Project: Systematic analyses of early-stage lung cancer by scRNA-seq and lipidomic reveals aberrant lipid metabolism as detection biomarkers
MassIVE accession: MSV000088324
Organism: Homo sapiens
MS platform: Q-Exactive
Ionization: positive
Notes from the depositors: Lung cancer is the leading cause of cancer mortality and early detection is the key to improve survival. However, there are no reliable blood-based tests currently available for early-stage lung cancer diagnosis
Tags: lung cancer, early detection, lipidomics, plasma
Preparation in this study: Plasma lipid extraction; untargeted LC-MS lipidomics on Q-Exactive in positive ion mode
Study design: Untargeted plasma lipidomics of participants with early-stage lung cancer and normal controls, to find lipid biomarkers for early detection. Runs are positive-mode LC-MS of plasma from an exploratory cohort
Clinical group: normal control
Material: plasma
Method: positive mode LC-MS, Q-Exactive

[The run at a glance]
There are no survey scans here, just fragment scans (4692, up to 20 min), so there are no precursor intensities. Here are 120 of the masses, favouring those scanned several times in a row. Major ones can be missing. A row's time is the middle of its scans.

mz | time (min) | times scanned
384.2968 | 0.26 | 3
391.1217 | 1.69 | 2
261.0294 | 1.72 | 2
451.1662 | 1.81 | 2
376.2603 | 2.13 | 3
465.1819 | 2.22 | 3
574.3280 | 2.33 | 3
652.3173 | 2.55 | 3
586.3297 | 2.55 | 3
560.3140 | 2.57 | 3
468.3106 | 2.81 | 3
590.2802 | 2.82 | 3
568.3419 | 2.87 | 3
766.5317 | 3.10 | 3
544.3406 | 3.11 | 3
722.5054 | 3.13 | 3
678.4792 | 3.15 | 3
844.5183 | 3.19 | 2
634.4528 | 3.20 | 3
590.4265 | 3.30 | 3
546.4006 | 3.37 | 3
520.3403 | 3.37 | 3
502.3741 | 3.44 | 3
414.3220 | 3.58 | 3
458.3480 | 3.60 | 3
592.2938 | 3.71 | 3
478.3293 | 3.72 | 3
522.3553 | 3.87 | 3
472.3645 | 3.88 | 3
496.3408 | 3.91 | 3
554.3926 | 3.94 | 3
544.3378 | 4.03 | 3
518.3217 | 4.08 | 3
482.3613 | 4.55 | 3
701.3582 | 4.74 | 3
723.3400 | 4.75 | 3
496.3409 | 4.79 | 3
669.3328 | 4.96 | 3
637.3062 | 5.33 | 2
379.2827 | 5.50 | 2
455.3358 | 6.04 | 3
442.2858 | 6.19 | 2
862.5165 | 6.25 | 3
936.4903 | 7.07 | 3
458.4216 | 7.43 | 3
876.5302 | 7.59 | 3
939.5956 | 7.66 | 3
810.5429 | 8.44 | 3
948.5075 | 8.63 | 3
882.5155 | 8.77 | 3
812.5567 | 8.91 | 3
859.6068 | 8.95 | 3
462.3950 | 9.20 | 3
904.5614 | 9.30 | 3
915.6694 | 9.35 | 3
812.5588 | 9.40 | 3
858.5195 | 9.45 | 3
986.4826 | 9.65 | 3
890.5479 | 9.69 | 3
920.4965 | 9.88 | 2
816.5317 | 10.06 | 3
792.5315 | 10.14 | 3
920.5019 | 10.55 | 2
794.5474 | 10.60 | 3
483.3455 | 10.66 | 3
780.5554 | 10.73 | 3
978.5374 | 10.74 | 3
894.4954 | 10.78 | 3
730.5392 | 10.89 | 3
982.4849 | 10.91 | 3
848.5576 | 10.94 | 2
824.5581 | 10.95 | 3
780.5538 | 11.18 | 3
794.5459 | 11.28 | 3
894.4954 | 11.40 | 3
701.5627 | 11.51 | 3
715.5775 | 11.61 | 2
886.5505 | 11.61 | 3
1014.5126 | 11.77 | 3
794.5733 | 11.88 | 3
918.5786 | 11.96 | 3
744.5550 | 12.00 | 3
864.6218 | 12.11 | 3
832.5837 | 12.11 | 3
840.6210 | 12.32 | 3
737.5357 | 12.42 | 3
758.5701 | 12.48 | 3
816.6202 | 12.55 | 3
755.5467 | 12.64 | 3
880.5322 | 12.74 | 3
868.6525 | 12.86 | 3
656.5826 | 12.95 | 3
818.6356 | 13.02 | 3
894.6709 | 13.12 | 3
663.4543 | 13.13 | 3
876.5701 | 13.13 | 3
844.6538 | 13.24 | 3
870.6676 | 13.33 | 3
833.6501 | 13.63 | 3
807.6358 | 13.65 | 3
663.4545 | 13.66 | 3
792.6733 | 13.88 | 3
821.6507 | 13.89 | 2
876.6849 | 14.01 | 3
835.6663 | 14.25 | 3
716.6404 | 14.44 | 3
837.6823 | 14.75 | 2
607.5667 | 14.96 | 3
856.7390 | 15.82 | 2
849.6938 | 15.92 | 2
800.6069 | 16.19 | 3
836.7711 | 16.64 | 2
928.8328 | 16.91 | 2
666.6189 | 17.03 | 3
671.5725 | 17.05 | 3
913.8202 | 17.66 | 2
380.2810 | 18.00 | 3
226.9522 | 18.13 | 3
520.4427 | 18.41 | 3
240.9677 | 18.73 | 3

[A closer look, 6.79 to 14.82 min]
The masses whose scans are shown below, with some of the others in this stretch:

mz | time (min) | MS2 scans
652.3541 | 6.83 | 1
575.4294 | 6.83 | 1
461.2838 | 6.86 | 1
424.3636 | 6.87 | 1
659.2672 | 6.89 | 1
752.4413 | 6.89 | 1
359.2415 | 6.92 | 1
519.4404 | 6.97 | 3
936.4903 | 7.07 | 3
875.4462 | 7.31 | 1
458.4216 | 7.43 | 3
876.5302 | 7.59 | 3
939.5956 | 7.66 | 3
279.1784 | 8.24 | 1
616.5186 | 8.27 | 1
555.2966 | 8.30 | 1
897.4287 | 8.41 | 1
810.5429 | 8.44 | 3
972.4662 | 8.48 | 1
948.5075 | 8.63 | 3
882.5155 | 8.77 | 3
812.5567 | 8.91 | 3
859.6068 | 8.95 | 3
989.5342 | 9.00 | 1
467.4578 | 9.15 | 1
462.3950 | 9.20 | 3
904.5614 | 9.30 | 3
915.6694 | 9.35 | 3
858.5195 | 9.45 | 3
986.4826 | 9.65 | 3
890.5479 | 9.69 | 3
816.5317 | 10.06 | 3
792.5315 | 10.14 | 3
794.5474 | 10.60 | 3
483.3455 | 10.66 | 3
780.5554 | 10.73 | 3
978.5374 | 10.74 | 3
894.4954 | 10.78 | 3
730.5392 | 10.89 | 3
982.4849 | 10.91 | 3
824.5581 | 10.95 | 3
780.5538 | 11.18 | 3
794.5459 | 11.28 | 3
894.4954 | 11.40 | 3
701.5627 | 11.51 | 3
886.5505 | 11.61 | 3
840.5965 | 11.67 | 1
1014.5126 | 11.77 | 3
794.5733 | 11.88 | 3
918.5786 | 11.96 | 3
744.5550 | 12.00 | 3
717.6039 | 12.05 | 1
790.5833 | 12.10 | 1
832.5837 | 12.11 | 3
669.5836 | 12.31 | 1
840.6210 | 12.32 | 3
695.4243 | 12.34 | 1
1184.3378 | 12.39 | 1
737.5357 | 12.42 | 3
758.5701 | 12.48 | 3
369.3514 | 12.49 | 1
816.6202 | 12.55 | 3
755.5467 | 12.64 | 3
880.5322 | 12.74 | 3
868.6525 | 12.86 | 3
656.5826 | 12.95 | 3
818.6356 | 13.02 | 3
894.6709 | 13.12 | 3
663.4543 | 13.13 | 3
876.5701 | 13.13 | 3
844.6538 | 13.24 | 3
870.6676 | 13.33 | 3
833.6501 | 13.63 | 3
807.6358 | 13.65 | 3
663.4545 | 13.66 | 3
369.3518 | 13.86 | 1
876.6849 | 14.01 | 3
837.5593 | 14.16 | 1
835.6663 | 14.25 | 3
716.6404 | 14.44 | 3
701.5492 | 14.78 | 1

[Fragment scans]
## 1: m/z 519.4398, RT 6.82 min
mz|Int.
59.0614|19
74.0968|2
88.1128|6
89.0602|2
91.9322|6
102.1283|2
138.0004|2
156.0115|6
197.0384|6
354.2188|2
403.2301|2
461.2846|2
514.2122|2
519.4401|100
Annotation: Composition C31H60NaO4+; not identified further. This ion alone may not settle the call.

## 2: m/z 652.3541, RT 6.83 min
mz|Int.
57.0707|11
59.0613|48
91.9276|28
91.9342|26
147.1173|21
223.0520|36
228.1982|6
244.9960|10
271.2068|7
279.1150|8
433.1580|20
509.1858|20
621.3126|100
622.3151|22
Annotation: Neutral losses: CH5N to 621.3126. Small ions: 147.1173 C11H15+, 59.0613 C2H7N2+, 57.0707 C4H9+. No confident formula. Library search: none.

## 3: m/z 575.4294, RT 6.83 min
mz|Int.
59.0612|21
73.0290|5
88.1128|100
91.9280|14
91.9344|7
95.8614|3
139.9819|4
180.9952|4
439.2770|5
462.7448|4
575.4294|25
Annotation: Small ions: 88.1128 C5H14N+, 73.0290 C3H5O2+, 59.0612 C2H7N2+. No confident formula. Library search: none.

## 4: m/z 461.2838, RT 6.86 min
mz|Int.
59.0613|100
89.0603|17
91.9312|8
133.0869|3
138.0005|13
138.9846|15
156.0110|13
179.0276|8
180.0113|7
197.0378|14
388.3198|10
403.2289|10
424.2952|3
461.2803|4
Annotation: Small ions: 89.0603 C4H9O2+, 59.0613 C2H7N2+. No confident formula. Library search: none.

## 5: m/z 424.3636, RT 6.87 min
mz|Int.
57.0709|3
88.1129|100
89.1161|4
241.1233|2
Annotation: Small ions: 88.1129 C5H14N+. Ranked ion formulas (unconfirmed): C26H50NOS+, score 0.10. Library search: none.

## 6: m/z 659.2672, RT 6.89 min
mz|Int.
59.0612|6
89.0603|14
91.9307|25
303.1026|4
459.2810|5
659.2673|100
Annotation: Tentative composition C33H50KO7P2+. This ion alone may not settle the call.

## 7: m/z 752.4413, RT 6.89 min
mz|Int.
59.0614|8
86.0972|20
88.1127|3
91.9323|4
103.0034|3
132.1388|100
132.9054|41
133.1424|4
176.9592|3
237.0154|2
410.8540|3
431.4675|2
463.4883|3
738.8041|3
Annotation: Small ions: 132.1388 C7H18NO+, 86.0972 C5H12N+, 59.0614 C2H7N2+. No confident formula. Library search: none.

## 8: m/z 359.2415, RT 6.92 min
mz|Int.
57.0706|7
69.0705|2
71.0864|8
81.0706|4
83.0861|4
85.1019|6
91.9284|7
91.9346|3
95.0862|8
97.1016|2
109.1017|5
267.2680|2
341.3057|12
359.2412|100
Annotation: Likely formula C17H36O6 ([M+Na]+, ion C17H36NaO6+). This ion alone may not settle the call. Confidence 0.88.
Peak assignments: 57.0706 = C4H9+; 69.0705 = C5H9+; 71.0864 = C5H11+; 81.0706 = C6H9+; 83.0861 = C6H11+; 85.1019 = C6H13+; 95.0862 = C7H11+; 97.1016 = C7H13+; 109.1017 = C8H13+; 359.2412 = C17H36NaO6+ precursor

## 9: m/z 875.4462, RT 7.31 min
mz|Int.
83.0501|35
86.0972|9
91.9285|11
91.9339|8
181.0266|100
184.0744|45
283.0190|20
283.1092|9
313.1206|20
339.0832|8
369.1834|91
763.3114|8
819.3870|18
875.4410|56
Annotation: Neutral losses: C4H8 to 819.3870. Small ions: 86.0972 C5H12N+, 83.0501 C5H7O+. No confident formula. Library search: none.

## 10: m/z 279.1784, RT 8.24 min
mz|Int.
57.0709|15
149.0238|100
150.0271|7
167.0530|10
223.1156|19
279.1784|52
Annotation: Neutral losses: C4H8 to 223.1156. Small ions: 57.0709 C4H9+. No confident formula. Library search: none.

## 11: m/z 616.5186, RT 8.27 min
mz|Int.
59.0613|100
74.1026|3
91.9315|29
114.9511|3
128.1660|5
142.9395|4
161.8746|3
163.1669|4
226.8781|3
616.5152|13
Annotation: Tentative composition C36H66N5O3+. This ion alone may not settle the call. Confidence 0.82.
Peak assignments: 59.0613 = C2H7N2+; 616.5152 = C36H66N5O3+ precursor

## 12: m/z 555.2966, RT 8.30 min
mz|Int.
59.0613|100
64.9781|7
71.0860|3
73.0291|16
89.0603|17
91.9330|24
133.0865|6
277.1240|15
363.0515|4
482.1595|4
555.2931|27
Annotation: Small ions: 89.0603 C4H9O2+, 73.0291 C3H5O2+, 59.0613 C2H7N2+. No confident formula. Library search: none.

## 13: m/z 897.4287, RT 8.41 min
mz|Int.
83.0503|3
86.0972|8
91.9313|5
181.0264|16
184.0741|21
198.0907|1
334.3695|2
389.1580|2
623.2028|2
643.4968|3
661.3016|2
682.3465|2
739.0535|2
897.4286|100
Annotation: Small ions: 86.0972 C5H12N+, 83.0503 C5H7O+. No confident formula. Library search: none.

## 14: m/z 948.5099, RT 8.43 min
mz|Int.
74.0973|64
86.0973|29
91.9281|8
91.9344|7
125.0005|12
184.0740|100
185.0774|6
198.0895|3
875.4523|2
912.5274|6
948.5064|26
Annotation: Small ions: 86.0973 C5H12N+, 74.0973 C4H12N+. No confident formula. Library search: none.

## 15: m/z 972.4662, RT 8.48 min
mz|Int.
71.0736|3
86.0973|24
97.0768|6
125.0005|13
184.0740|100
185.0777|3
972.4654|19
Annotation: Small ions: 97.0768 C5H9N2+, 86.0973 C5H12N+. No confident formula. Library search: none.

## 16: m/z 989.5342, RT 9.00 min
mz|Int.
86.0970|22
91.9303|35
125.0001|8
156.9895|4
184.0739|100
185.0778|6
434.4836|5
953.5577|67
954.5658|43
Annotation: Neutral losses: HCl to 953.5577. Small ions: 86.0970 C5H12N+. No confident formula. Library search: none.

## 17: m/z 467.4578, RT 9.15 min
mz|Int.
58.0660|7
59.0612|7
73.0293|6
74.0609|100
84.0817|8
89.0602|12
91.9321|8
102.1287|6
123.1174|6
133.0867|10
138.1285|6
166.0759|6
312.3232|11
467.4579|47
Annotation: Small ions: 138.1285 C9H16N+, 123.1174 C9H15+, 102.1287 C6H16N+, 89.0602 C4H9O2+, 84.0817 C5H10N+, 74.0609 C3H8NO+, 73.0293 C3H5O2+, 59.0612 C2H7N2+, 58.0660 C3H8N+. No confident formula. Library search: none.

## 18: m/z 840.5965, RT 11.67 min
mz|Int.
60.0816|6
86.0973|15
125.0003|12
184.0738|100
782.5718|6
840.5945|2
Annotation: Small ions: 86.0973 C5H12N+, 60.0816 C3H10N+. No confident formula. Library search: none.

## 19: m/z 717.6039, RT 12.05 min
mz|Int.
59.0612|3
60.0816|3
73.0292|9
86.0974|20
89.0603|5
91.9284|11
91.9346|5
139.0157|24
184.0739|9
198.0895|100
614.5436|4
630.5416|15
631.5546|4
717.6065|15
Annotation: Small ions: 89.0603 C4H9O2+, 86.0974 C5H12N+, 73.0292 C3H5O2+. No confident formula. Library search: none.

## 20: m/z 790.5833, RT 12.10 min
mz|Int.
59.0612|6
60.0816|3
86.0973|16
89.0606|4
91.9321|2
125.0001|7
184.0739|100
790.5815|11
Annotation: Small ions: 86.0973 C5H12N+, 59.0612 C2H7N2+. No confident formula. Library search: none.

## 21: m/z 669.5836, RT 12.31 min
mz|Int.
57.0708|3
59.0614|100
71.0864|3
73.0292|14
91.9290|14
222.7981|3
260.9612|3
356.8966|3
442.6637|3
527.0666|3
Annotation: Tentative composition C39H77N2O6+. This ion alone may not settle the call. Confidence 0.74.
Peak assignments: 59.0614 = C2H7N2+; 73.0292 = C3H5O2+

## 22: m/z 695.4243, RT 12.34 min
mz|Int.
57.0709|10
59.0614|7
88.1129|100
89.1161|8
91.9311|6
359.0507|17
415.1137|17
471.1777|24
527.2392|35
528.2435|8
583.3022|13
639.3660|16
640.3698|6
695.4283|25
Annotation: Neutral losses: C4H8 to 639.3660. Small ions: 88.1129 C5H14N+, 59.0614 C2H7N2+, 57.0709 C4H9+. No confident formula. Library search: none.

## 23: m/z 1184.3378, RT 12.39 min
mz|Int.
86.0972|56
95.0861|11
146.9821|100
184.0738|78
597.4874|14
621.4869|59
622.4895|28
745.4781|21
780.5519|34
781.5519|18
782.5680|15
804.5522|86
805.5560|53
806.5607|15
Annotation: Small ions: 95.0861 C7H11+, 86.0972 C5H12N+. No confident formula. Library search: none.

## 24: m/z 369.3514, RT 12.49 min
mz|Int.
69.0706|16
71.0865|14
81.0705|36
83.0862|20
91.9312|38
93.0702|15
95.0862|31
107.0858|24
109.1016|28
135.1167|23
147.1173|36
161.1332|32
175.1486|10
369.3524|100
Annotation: Composition C27H45+; not identified further. Confidence 1.00. Likely class: Steroids and steroid derivatives.
Peak assignments: 69.0706 = C5H9+; 71.0865 = C5H11+; 81.0705 = C6H9+; 83.0862 = C6H11+; 93.0702 = C7H9+; 95.0862 = C7H11+; 107.0858 = C8H11+; 109.1016 = C8H13+; 135.1167 = C10H15+; 147.1173 = C11H15+; 161.1332 = C12H17+; 175.1486 = C13H19+; 369.3524 = C27H45+ precursor

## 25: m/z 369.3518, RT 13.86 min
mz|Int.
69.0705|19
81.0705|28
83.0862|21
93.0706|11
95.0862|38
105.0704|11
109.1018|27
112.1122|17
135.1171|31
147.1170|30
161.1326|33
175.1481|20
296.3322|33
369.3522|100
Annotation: [M+H-2H2O]+ of C27H48O2; a weak lead is 5-beta-cholestan-3-beta,6-beta-diol, CC(C)CCCC(C)C1CCC2C3CC(O)C4CC(O)CCC4(C)C3CCC12C or something close to it. Confidence 0.66.
Peak assignments: 69.0705 = C5H9+; 81.0705 = C6H9+; 83.0862 = C6H11+; 93.0706 = C7H9+; 95.0862 = C7H11+; 105.0704 = C8H9+; 109.1018 = C8H13+; 135.1171 = C10H15+; 147.1170 = C11H15+; 161.1326 = C12H17+; 175.1481 = C13H19+; 369.3522 = C27H45+ precursor

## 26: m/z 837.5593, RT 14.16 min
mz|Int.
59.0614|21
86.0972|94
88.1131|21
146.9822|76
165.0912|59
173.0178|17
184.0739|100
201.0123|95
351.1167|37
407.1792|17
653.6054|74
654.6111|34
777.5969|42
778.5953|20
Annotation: Small ions: 88.1131 C5H14N+, 86.0972 C5H12N+, 59.0614 C2H7N2+. No confident formula. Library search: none.

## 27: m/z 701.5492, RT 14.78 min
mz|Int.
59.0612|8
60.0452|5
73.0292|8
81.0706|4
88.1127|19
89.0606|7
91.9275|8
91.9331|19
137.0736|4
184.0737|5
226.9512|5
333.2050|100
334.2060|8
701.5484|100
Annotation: Likely formula C45H74O4 ([M+Na]+, ion C45H74NaO4+). This ion alone may not settle the call. Confidence 0.74.
Peak assignments: 73.0292 = C3H5O2+; 81.0706 = C6H9+; 333.2050 = C18H30NaO4+; 701.5484 = C45H74NaO4+ precursor

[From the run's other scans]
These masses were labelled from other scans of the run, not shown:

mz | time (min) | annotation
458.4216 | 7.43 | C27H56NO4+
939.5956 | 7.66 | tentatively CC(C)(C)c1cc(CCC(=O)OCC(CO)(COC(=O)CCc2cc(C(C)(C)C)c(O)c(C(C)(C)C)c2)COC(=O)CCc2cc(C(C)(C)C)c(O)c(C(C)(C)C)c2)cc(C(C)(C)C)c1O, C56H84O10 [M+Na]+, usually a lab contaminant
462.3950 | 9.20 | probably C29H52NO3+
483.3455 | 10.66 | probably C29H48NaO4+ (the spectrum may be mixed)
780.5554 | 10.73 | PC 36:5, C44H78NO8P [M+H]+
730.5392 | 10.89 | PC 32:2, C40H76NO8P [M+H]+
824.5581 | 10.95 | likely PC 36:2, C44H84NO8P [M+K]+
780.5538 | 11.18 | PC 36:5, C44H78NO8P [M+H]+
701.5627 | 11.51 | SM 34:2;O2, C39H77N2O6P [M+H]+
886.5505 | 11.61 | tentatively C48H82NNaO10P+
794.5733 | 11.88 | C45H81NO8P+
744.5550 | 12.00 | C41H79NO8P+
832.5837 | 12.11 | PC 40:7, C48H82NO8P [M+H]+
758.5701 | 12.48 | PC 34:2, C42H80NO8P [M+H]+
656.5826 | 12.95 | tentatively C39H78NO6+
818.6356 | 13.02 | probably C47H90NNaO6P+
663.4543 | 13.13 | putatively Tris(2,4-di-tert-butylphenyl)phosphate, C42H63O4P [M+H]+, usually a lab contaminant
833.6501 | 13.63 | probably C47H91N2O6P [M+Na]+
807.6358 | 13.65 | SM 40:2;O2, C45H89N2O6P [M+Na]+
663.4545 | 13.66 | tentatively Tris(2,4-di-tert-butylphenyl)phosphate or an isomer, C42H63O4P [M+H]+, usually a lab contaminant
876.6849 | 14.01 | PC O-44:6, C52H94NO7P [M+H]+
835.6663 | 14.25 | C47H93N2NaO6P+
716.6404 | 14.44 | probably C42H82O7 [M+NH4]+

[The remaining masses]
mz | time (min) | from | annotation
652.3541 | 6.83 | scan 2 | unlabelled
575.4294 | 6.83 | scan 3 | unlabelled
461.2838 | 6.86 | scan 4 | unlabelled
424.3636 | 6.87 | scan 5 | unlabelled
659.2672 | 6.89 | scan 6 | tentatively C33H50KO7P2+
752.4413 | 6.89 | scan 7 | unlabelled
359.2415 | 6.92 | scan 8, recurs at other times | probably C17H36O6 [M+Na]+ (perhaps background, or a peak's tail)
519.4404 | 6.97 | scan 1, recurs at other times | probably C31H60NaO4+ (perhaps background, or a peak's tail)
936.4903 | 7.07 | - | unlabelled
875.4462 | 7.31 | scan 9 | unlabelled
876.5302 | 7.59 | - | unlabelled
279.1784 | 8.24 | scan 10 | unlabelled
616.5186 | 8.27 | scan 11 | tentatively C36H66N5O3+
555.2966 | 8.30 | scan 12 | unlabelled
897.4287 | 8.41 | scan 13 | unlabelled
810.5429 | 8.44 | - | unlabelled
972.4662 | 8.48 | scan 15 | unlabelled
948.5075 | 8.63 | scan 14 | unlabelled
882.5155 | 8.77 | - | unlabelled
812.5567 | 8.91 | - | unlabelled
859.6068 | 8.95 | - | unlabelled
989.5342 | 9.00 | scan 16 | unlabelled
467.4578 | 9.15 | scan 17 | unlabelled
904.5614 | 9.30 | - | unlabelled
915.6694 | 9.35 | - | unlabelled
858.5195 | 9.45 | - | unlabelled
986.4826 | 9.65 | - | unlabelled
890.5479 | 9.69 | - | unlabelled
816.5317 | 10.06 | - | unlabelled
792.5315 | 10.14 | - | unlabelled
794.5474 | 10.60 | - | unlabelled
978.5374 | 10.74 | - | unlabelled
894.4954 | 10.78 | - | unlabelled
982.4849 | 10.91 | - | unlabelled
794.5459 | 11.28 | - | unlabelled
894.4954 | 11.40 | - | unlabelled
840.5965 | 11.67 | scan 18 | unlabelled
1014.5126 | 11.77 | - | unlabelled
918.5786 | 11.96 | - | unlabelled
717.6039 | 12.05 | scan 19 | unlabelled
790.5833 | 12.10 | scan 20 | unlabelled
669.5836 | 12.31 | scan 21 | tentatively C39H77N2O6+
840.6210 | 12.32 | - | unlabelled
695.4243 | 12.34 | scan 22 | unlabelled
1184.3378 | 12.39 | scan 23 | unlabelled
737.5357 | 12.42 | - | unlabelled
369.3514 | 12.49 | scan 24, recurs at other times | C27H45+ (perhaps background, or a peak's tail)
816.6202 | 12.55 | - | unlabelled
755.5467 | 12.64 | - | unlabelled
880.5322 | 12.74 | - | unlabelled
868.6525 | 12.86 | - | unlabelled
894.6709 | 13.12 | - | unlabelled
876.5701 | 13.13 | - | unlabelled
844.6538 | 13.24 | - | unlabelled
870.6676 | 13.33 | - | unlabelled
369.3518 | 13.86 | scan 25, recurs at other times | tentatively 5-beta-cholestan-3-beta,6-beta-diol or an isomer, C27H48O2 [M+H-2H2O]+ (perhaps background, or a peak's tail)
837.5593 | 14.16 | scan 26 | unlabelled
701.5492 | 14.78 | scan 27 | probably C45H74O4 [M+Na]+